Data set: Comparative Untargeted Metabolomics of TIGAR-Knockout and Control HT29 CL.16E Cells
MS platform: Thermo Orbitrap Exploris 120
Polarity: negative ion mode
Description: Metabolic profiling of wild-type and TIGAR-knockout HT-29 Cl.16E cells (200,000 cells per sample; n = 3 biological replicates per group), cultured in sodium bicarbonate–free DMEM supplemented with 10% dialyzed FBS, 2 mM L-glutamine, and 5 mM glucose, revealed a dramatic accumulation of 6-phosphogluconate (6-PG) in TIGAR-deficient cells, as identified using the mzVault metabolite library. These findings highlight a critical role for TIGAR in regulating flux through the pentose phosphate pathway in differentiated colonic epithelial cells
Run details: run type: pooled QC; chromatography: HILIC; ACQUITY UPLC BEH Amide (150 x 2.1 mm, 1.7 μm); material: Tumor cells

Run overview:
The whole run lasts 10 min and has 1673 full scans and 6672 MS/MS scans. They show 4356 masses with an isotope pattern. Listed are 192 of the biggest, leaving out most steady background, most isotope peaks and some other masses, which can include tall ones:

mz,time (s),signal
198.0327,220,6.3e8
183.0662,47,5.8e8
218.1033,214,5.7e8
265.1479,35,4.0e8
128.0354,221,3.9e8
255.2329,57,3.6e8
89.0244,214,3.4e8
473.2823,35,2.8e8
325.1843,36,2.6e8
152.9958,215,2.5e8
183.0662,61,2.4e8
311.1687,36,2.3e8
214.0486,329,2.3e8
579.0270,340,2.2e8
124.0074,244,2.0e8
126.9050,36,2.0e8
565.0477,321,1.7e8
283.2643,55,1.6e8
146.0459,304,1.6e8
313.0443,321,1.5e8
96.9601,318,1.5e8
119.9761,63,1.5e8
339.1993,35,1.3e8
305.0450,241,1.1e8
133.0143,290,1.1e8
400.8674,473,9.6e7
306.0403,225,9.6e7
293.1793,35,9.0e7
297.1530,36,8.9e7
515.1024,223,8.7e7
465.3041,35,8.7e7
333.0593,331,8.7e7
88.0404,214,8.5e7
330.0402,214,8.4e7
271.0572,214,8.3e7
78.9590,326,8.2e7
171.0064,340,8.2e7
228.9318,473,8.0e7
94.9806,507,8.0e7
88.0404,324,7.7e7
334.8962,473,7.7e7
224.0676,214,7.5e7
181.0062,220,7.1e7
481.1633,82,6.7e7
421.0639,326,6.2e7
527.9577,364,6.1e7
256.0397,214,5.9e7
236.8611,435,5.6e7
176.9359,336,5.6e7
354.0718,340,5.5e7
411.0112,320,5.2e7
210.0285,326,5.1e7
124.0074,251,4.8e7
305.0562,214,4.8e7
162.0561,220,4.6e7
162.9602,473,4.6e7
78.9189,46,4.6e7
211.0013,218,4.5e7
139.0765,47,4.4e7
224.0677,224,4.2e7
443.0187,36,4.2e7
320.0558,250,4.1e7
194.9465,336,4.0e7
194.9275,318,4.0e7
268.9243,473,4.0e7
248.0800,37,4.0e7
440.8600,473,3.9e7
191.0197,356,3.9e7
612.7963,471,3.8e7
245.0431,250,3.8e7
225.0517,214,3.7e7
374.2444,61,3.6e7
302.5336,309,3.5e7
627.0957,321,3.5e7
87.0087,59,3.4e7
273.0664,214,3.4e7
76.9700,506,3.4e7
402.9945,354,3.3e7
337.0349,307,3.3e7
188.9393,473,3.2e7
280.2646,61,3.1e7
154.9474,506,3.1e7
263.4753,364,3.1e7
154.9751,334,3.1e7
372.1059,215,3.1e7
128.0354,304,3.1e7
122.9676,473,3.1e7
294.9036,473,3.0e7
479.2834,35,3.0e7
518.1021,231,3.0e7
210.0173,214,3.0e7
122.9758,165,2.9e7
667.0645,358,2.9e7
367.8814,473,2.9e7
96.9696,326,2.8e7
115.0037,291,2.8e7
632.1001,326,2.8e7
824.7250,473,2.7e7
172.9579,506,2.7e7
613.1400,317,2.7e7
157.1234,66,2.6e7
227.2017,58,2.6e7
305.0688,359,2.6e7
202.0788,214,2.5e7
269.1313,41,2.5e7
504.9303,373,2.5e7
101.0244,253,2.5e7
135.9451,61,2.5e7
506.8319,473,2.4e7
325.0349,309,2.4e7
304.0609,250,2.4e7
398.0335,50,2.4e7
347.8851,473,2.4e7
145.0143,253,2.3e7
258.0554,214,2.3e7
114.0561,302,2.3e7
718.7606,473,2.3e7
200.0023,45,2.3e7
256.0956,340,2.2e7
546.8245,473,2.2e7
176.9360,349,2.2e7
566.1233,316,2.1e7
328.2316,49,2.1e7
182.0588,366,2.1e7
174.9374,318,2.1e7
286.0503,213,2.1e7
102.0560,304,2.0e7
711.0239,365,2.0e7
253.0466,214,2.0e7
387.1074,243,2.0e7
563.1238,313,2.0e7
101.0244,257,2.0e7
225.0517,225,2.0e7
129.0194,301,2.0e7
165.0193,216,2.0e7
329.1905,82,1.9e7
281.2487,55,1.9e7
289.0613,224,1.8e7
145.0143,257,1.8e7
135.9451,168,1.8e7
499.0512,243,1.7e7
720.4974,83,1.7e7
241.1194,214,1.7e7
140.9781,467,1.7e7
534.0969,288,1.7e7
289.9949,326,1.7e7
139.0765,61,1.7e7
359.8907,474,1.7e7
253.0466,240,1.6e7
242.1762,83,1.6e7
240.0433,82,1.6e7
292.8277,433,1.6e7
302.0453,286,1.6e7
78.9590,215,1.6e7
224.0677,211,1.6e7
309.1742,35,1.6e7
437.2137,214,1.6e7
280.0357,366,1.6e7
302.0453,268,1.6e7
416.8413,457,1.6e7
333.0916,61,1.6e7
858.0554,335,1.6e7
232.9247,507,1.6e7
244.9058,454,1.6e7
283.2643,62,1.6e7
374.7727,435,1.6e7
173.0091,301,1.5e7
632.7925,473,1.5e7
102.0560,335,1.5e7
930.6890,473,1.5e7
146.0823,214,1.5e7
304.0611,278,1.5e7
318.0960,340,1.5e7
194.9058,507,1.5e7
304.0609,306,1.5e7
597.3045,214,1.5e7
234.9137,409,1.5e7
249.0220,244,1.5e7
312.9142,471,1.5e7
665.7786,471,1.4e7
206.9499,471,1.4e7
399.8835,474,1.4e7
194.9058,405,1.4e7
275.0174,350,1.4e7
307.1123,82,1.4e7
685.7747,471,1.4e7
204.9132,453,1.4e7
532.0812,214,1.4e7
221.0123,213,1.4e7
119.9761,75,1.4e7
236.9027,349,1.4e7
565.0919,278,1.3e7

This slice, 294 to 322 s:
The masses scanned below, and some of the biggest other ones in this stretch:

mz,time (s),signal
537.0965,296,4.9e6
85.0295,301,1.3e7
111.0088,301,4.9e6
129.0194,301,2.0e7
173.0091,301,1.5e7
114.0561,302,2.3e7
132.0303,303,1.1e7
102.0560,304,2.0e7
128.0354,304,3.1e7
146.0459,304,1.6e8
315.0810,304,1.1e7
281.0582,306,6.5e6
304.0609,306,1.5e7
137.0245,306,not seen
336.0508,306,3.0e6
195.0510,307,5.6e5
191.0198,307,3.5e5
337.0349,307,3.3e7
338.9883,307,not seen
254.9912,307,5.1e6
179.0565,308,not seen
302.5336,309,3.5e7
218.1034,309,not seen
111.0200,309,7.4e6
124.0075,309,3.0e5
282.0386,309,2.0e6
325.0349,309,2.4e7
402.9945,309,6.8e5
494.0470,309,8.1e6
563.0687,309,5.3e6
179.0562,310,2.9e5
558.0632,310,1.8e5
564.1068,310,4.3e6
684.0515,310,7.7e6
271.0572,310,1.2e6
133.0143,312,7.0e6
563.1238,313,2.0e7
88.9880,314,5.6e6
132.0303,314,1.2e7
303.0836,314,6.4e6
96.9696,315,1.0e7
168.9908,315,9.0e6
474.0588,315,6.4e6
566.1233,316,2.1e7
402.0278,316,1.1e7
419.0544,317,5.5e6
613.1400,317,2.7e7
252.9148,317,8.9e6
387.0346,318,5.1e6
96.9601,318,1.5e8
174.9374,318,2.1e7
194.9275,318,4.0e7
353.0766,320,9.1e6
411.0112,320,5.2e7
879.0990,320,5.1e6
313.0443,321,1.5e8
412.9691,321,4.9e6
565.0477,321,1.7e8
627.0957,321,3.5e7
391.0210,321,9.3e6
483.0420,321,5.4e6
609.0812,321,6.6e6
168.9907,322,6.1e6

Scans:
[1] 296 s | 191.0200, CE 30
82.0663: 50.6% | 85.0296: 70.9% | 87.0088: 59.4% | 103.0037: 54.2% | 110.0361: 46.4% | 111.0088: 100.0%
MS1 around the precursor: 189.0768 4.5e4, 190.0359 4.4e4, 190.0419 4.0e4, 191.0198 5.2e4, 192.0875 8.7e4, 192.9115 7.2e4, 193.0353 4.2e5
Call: Ion formula C6H7O7-; adduct and structure open. Confidence 1.00. Class: Carboxylic acids and derivatives.
Fragment ions: 85.0296: C4H5O2- | 87.0088: C3H3O3- | 103.0037: C3H3O4- | 111.0088: C5H3O3-

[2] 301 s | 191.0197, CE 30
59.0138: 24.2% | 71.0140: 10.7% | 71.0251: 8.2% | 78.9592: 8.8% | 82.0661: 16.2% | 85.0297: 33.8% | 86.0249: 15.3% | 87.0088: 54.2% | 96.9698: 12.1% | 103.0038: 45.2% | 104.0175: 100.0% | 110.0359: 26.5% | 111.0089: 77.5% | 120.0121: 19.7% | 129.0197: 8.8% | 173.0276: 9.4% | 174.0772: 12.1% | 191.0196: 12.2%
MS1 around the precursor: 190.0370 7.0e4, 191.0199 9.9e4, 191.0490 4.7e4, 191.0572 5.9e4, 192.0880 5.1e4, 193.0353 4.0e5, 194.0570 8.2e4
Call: Ion C6H7O7-, likely [M-H]- of C6H8O7; structure open. Confidence 0.91. The spectrum may be mixed.
Fragment ions: 59.0138: C2H3O2- | 71.0140: C3H3O2- | 85.0297: C4H5O2- | 87.0088: C3H3O3- | 103.0038: C3H3O4- | 111.0089: C5H3O3- | 129.0197: C5H5O4- | 191.0196: precursor
Chance of each structure for C6H8O7 [M-H]-: Citric acid, O=C(O)CC(O)(CC(=O)O)C(=O)O (10%) | 2,5-didehydro-gluconic acid, O=C(O)C(=O)C(O)C(O)C(=O)CO (9%) | 3,5,6-trihydroxy-2,4-dioxohexanoic acid, O=C(O)C(=O)C(O)C(=O)C(O)CO (7%) | none of these (74%)

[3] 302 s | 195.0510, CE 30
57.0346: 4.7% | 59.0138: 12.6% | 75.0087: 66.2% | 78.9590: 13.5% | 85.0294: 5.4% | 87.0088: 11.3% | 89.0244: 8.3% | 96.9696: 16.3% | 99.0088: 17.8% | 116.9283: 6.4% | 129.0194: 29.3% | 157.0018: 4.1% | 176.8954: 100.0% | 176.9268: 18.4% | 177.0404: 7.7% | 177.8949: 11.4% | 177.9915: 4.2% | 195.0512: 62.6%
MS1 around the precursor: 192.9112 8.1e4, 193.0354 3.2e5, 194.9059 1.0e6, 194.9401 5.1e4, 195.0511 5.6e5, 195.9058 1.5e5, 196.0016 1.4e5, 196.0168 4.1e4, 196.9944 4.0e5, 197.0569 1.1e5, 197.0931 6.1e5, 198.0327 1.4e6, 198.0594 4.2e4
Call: Ion formula C6H11O7-; adduct and structure open. A better scan would help confirm this. The spectrum may be mixed.

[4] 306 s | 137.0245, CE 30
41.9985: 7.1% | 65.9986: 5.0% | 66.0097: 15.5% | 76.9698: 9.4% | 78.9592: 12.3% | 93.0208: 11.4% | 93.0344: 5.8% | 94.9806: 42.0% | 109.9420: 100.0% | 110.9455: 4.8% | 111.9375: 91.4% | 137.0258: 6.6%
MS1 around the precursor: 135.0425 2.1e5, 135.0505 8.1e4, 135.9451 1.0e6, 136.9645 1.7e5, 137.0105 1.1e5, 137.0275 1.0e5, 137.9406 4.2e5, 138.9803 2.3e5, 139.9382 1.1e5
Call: Ion C7H5O3-, likely [M-H]- of C7H6O3; structure open. Much of the strong signal is not assigned to this ion.

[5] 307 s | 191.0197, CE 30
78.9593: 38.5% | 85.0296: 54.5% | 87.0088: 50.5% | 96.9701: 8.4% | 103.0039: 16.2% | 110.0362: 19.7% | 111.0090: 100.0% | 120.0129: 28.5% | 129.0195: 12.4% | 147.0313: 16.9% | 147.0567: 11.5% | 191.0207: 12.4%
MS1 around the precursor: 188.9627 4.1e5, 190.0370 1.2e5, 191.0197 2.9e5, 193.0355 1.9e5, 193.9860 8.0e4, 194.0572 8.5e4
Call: Likely Citric acid, O=C(O)CC(O)(CC(=O)O)C(=O)O or a close isomer (C6H8O7, [M-H]-). Confidence 0.80. Class: Carboxylic acids and derivatives.
Fragment ions: 85.0296: C4H5O2- | 87.0088: C3H3O3- | 103.0039: C3H3O4- | 111.0090: C5H3O3- | 129.0195: C5H5O4- | 191.0207: precursor
Chance of each structure for C6H8O7 [M-H]-: Citric acid, O=C(O)CC(O)(CC(=O)O)C(=O)O (40%) | Isocitric acid, O=C(O)CC(C(=O)O)C(O)C(=O)O (3%) | none of these (57%)

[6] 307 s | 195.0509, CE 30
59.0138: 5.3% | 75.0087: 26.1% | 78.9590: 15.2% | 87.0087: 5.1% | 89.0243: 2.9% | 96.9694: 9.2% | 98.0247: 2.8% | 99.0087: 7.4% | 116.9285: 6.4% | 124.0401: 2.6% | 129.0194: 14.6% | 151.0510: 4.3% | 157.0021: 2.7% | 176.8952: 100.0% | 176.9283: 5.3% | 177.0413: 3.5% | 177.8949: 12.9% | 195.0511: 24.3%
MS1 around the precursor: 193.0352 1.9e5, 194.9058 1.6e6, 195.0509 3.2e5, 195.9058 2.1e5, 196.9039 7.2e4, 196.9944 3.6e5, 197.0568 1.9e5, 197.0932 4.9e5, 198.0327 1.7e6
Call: Ion formula C6H11O7-; adduct and structure open. The spectrum may be mixed.

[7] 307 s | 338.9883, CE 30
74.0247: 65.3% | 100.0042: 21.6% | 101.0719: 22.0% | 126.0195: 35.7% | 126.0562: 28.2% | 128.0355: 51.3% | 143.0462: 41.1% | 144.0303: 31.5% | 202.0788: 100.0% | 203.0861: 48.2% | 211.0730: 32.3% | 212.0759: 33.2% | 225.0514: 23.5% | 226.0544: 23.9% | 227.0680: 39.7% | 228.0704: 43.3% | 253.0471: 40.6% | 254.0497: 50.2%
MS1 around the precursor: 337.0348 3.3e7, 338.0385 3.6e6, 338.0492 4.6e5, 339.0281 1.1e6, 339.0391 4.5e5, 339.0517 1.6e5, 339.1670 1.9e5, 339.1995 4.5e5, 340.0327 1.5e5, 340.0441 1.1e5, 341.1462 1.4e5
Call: Ion formula probably C6H13O12P2-. A better scan would help confirm this. Much of the strong signal is not assigned to this ion.

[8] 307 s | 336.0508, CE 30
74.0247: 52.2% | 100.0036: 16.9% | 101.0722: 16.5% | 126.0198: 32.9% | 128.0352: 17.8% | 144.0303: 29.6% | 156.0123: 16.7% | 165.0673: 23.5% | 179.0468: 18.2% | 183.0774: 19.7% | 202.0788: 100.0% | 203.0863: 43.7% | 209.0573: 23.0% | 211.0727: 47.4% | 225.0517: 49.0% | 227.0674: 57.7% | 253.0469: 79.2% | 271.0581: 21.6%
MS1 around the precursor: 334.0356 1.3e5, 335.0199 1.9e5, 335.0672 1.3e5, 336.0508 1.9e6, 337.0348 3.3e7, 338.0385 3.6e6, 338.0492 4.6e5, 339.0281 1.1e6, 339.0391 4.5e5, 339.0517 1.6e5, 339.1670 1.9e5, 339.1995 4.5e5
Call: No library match. No formula scored well. Fragments with one fitting formula: 144.0303 C5H6NO4-, 128.0352 C5H6NO3-, 126.0198 C5H4NO3-, 101.0722 C4H9N2O-, 100.0036 C3H2NO3-, 74.0247 C2H4NO2-. Often a marker: 74.0247 (glycinate); isomers are possible.

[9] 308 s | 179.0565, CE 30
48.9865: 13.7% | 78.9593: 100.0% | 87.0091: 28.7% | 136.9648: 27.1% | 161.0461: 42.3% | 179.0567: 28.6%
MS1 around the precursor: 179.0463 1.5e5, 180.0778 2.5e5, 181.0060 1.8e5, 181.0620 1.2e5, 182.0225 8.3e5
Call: Ion formula probably C6H11O6-.

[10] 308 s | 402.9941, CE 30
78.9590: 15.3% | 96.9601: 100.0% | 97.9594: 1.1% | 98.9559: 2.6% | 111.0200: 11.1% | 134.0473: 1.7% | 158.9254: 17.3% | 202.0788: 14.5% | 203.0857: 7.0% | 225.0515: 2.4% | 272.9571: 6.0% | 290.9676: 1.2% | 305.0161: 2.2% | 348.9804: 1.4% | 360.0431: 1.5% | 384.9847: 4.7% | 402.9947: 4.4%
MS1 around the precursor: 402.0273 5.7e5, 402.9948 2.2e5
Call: Likely inorganic or metal-containing ion. Confidence 0.80.

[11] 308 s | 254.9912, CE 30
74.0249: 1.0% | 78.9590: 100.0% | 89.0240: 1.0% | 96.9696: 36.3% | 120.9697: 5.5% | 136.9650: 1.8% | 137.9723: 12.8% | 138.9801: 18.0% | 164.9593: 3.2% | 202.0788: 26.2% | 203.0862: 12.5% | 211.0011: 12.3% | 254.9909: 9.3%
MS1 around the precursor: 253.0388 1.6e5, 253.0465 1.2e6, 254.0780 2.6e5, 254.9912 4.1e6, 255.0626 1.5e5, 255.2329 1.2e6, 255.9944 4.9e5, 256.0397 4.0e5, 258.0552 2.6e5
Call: Tentatively Ascorbic acid 2-phosphate, O=C1OC(C(O)CO)C(O)=C1OP(=O)(O)O or a related isomer (C6H9O9P, [M-H]-). Confidence 0.58.
Fragment ions: 78.9590: O3P- | 96.9696: H2O4P- | 120.9697: C2H2O4P- | 138.9801: C2H4O5P- | 211.0011: C5H8O7P- | 254.9909: precursor
Chance of each structure for C6H9O9P [M-H]-: Ascorbic acid 2-phosphate, O=C1OC(C(O)CO)C(O)=C1OP(=O)(O)O (34%) | O=C1OC(C(O)CO)C(OP(=O)(O)O)=C1O (14%) | OCC1OC2(O)OP3OC(O)(C1O)C2(O)O3 (4%) | O=P12OC3OC(CO)C(O)C(O)(O1)C3(O)O2 (3%) | none of these (45%)

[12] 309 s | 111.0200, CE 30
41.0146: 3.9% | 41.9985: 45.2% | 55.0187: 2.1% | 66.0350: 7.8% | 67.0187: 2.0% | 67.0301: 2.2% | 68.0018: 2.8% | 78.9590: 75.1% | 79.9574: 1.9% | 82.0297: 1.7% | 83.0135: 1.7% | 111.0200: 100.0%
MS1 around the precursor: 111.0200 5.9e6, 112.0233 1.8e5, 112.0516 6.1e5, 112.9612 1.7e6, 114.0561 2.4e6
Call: Ion C4H3N2O2-, likely [M-H]- of C4H4N2O2; structure open.

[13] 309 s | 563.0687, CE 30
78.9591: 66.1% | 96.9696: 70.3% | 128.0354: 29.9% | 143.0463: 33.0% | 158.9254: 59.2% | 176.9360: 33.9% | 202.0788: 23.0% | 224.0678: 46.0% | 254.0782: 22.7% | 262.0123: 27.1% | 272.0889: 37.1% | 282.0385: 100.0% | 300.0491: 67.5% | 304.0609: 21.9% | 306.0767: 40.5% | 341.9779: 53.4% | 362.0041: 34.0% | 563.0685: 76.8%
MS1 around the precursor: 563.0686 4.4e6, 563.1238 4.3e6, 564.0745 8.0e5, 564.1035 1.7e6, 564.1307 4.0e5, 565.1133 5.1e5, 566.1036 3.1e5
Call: Ion C16H25N2O16P2-, likely [M-H]- of C16H26N2O16P2; structure open. Confidence 0.87.
Fragment ions: 78.9591: O3P- | 96.9696: H2O4P- | 128.0354: C5H6NO3- | 143.0463: C5H7N2O3- | 262.0123: C8H9NO7P- | 282.0385: C8H13NO8P- | 300.0491: C8H15NO9P- | 304.0609: C14H13N2O4P-• | 306.0767: C14H15N2O4P-• | 341.9779: C8H10NO10P2- | 362.0041: C8H14NO11P2- | 563.0685: precursor

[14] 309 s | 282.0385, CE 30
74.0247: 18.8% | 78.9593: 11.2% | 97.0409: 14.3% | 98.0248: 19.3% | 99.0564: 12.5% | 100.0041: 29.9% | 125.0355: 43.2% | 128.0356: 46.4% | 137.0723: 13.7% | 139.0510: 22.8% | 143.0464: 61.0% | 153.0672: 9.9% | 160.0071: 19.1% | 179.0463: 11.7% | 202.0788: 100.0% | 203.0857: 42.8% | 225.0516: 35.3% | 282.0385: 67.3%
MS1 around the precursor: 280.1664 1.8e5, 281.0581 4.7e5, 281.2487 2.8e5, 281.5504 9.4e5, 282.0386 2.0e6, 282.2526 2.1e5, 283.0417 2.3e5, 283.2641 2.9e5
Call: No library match. No formula scored well. Precursor loses C8H13NO5 to 78.9593. Fragments with one fitting formula: 153.0672 C7H9N2O2-, 143.0464 C5H7N2O3-, 139.0510 C6H7N2O2-, 137.0723 C7H9N2O-, 128.0356 C5H6NO3-, 125.0355 C5H5N2O2-, 100.0041 C3H2NO3-, 99.0564 C4H7N2O-, 98.0248 C4H4NO2-, 97.0409 C4H5N2O-, 74.0247 C2H4NO2-. Often a marker: 74.0247 (glycinate); isomers are possible.

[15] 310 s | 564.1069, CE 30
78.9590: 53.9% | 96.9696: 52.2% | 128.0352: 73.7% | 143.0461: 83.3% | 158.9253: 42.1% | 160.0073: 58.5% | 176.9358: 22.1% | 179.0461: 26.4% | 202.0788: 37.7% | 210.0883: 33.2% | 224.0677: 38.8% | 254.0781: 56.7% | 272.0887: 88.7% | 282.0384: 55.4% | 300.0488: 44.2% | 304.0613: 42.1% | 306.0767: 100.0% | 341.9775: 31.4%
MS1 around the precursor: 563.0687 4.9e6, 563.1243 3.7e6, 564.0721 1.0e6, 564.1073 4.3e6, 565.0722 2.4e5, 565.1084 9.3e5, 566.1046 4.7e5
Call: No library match. No formula scored well. Fragments with one fitting formula: 143.0461 C5H7N2O3-, 128.0352 C5H6NO3-.

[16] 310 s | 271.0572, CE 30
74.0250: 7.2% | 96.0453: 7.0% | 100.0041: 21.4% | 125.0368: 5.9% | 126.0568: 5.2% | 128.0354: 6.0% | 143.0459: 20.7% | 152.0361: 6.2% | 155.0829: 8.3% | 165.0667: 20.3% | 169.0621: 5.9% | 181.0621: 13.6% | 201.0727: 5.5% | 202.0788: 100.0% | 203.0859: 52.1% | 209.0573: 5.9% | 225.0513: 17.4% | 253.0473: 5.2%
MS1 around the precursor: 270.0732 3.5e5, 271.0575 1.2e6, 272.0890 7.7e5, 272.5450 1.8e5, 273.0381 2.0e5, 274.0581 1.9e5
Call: Ion formula probably C10H11N2O7-. Much of the strong signal is not assigned to this ion.

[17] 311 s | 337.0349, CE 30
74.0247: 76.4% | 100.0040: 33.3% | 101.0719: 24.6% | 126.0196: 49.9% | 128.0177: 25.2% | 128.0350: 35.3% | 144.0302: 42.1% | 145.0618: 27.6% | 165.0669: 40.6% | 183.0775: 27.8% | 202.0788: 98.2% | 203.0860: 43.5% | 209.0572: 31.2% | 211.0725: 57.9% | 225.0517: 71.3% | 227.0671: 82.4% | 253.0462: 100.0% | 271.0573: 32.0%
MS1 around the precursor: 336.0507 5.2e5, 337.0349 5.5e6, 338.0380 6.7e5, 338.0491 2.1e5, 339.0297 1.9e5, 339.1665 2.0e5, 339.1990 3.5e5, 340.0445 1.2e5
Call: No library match. No formula scored well. Fragments with one fitting formula: 145.0618 C5H9N2O3-, 144.0302 C5H6NO4-, 128.0350 C5H6NO3-, 126.0196 C5H4NO3-, 101.0719 C4H9N2O-, 100.0040 C3H2NO3-, 74.0247 C2H4NO2-. Often a marker: 74.0247 (glycinate); isomers are possible.

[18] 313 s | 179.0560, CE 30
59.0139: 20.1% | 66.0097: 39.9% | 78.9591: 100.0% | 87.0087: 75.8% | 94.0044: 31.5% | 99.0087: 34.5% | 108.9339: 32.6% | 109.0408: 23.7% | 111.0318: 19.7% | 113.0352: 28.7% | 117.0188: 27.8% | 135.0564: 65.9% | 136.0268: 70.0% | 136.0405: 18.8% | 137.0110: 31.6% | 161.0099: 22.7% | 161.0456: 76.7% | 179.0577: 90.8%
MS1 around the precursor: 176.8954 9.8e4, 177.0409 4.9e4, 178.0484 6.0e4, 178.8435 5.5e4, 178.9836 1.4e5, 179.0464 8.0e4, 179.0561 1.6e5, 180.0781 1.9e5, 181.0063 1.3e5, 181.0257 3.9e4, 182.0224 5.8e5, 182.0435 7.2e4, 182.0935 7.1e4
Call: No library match. No formula scored well. Precursor loses H2O to 161.0456. Fragments with one fitting formula: 161.0456 C6H9O5-, 113.0352 C4H5N2O2-, 109.0408 C5H5N2O-, 87.0087 C3H3O3-, 59.0139 C2H3O2-. Often a marker: 161.0456 (hexose fragment); isomers are possible. The spectrum may be mixed.

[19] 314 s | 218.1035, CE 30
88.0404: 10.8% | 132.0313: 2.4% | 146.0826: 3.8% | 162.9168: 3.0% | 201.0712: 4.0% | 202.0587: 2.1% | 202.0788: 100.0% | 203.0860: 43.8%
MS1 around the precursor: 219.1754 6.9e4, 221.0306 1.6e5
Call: Ion formula C9H16NO5-; adduct and structure open. Much of the strong signal is not assigned to this ion.

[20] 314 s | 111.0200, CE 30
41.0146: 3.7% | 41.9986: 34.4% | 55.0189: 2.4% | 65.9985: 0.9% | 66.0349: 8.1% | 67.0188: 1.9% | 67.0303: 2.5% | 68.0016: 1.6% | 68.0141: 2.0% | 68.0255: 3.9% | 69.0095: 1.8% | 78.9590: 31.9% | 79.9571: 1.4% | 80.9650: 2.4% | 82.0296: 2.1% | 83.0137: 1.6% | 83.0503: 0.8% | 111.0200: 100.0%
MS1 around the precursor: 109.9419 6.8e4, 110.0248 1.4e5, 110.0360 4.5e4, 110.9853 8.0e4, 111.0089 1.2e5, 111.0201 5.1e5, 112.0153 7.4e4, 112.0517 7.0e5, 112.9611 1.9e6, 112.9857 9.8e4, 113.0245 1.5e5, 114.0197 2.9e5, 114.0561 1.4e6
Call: Ion C4H3N2O2-, likely [M-H]- of C4H4N2O2; structure open.

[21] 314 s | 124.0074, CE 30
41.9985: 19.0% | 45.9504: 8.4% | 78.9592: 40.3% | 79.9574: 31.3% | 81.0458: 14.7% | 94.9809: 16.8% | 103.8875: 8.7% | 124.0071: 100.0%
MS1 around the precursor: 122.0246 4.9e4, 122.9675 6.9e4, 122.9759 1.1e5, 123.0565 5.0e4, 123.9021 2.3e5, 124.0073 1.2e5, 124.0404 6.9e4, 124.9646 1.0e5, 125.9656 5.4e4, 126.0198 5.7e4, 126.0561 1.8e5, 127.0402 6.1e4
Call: Ion formula probably C2H6NO3S-. The spectrum may be mixed.

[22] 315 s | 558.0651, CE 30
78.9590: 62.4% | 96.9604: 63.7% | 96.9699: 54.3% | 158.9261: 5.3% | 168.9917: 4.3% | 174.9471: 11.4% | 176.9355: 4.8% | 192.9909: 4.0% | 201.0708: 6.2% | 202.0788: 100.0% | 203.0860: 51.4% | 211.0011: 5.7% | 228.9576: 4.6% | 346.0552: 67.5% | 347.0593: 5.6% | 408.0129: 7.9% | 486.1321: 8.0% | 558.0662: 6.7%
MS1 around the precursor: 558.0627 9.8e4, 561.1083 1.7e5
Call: Likely Adenosine 5'-diphosphoribose, Nc1ncnc2c1ncn2C1OC(COP(=O)(O)OP(=O)(O)OCC2OC(O)C(O)C2O)C(O)C1O or a close isomer (C15H23N5O14P2, [M-H]-). Confidence 0.90. Class: Purine nucleotides.
Fragment ions: 78.9590: O3P- | 96.9699: H2O4P- | 174.9471: C3HN2O3P2- | 192.9909: C5H6O6P- | 211.0011: C5H8O7P- | 558.0662: precursor
Chance of each structure for C15H23N5O14P2 [M-H]-: Adenosine 5'-diphosphoribose, Nc1ncnc2c1ncn2C1OC(COP(=O)(O)OP(=O)(O)OCC2OC(O)C(O)C2O)C(O)C1O (28%) | none of these (72%)

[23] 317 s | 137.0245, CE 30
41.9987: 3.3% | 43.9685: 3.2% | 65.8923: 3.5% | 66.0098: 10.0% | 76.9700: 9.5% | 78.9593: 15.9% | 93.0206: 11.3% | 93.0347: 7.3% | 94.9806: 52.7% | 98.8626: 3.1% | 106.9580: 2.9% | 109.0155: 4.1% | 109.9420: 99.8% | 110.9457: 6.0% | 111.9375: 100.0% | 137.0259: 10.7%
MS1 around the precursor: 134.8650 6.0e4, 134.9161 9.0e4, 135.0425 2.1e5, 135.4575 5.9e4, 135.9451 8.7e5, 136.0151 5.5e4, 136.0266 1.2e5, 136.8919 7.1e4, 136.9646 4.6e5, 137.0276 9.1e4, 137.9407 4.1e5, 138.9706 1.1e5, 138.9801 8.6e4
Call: Ion C7H5O3-, likely [M-H]- of C7H6O3; structure open. Much of the strong signal is not assigned to this ion.

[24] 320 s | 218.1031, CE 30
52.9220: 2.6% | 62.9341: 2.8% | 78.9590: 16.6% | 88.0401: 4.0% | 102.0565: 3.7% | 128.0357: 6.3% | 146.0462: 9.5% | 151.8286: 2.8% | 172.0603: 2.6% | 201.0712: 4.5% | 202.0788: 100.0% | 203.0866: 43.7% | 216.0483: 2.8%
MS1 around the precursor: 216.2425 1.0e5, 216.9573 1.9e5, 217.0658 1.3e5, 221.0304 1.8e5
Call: Ion formula C9H16NO5-; adduct and structure open. A better scan would help confirm this. Much of the strong signal is not assigned to this ion.

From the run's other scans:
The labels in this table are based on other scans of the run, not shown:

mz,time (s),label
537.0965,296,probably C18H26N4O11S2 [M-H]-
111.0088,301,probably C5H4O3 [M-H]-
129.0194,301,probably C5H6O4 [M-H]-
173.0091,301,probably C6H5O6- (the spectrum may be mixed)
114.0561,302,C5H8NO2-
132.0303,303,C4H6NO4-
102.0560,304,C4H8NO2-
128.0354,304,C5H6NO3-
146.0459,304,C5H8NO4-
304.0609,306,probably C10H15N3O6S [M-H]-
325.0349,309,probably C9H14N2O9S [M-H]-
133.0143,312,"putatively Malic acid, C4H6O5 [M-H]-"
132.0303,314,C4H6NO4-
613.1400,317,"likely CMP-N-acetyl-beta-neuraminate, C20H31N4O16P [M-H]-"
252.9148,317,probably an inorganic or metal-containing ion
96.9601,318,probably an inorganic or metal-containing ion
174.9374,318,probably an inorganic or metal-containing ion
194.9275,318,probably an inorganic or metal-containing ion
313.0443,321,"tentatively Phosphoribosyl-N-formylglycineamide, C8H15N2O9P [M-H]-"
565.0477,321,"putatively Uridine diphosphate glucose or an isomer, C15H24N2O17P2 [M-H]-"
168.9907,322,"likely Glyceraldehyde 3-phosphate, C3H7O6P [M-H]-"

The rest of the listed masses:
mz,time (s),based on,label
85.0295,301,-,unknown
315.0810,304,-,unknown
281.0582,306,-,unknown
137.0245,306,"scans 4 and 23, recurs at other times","probably C7H6O3 [M-H]- (the spectrum may be mixed) (not in the survey scan, so doubtful) (perhaps background, or a peak's tail)"
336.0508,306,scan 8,unknown
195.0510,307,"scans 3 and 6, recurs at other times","probably C6H11O7- (the spectrum may be mixed) (perhaps background, or a peak's tail)"
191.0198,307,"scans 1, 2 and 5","likely Citric acid or an isomer, C6H8O7 [M-H]-"
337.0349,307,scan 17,unknown
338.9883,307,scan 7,"tentatively C6H13O12P2- (the spectrum may be mixed) (not in the survey scan, so doubtful)"
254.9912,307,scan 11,"tentatively Ascorbic acid 2-phosphate or an isomer, C6H9O9P [M-H]-"
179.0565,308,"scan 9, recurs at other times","tentatively C6H11O6- (not in the survey scan, so doubtful) (perhaps background, or a peak's tail)"
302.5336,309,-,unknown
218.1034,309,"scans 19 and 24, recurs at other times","probably C9H16NO5- (the spectrum may be mixed) (not in the survey scan, so doubtful) (perhaps background, or a peak's tail)"
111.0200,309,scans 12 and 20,probably C4H4N2O2 [M-H]-
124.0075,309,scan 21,tentatively C2H6NO3S- (the spectrum may be mixed)
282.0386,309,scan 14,unknown
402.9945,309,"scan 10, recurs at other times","probably an inorganic or metal-containing ion (perhaps background, or a peak's tail)"
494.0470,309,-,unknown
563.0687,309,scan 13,probably C16H26N2O16P2 [M-H]-
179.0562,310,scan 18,unknown
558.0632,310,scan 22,"likely Adenosine 5'-diphosphoribose or an isomer, C15H23N5O14P2 [M-H]-"
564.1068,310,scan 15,unknown
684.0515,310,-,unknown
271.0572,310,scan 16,tentatively C10H11N2O7- (the spectrum may be mixed)
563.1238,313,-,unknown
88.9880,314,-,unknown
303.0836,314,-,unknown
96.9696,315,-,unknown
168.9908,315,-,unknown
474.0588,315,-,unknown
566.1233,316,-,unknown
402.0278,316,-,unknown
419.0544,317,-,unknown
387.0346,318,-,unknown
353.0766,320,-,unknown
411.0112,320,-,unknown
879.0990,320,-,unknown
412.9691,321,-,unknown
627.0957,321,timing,probably [2M-H]- of the molecule that gives 313.0443 (tentatively Phosphoribosyl-N-formylglycineamide)
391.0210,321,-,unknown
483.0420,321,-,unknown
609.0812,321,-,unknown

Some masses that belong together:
- At 321 s, 2 masses probably come from one molecule, tentatively Phosphoribosyl-N-formylglycineamide (C8H15N2O9P): 313.0443 [M-H]- and 627.0957 [2M-H]-.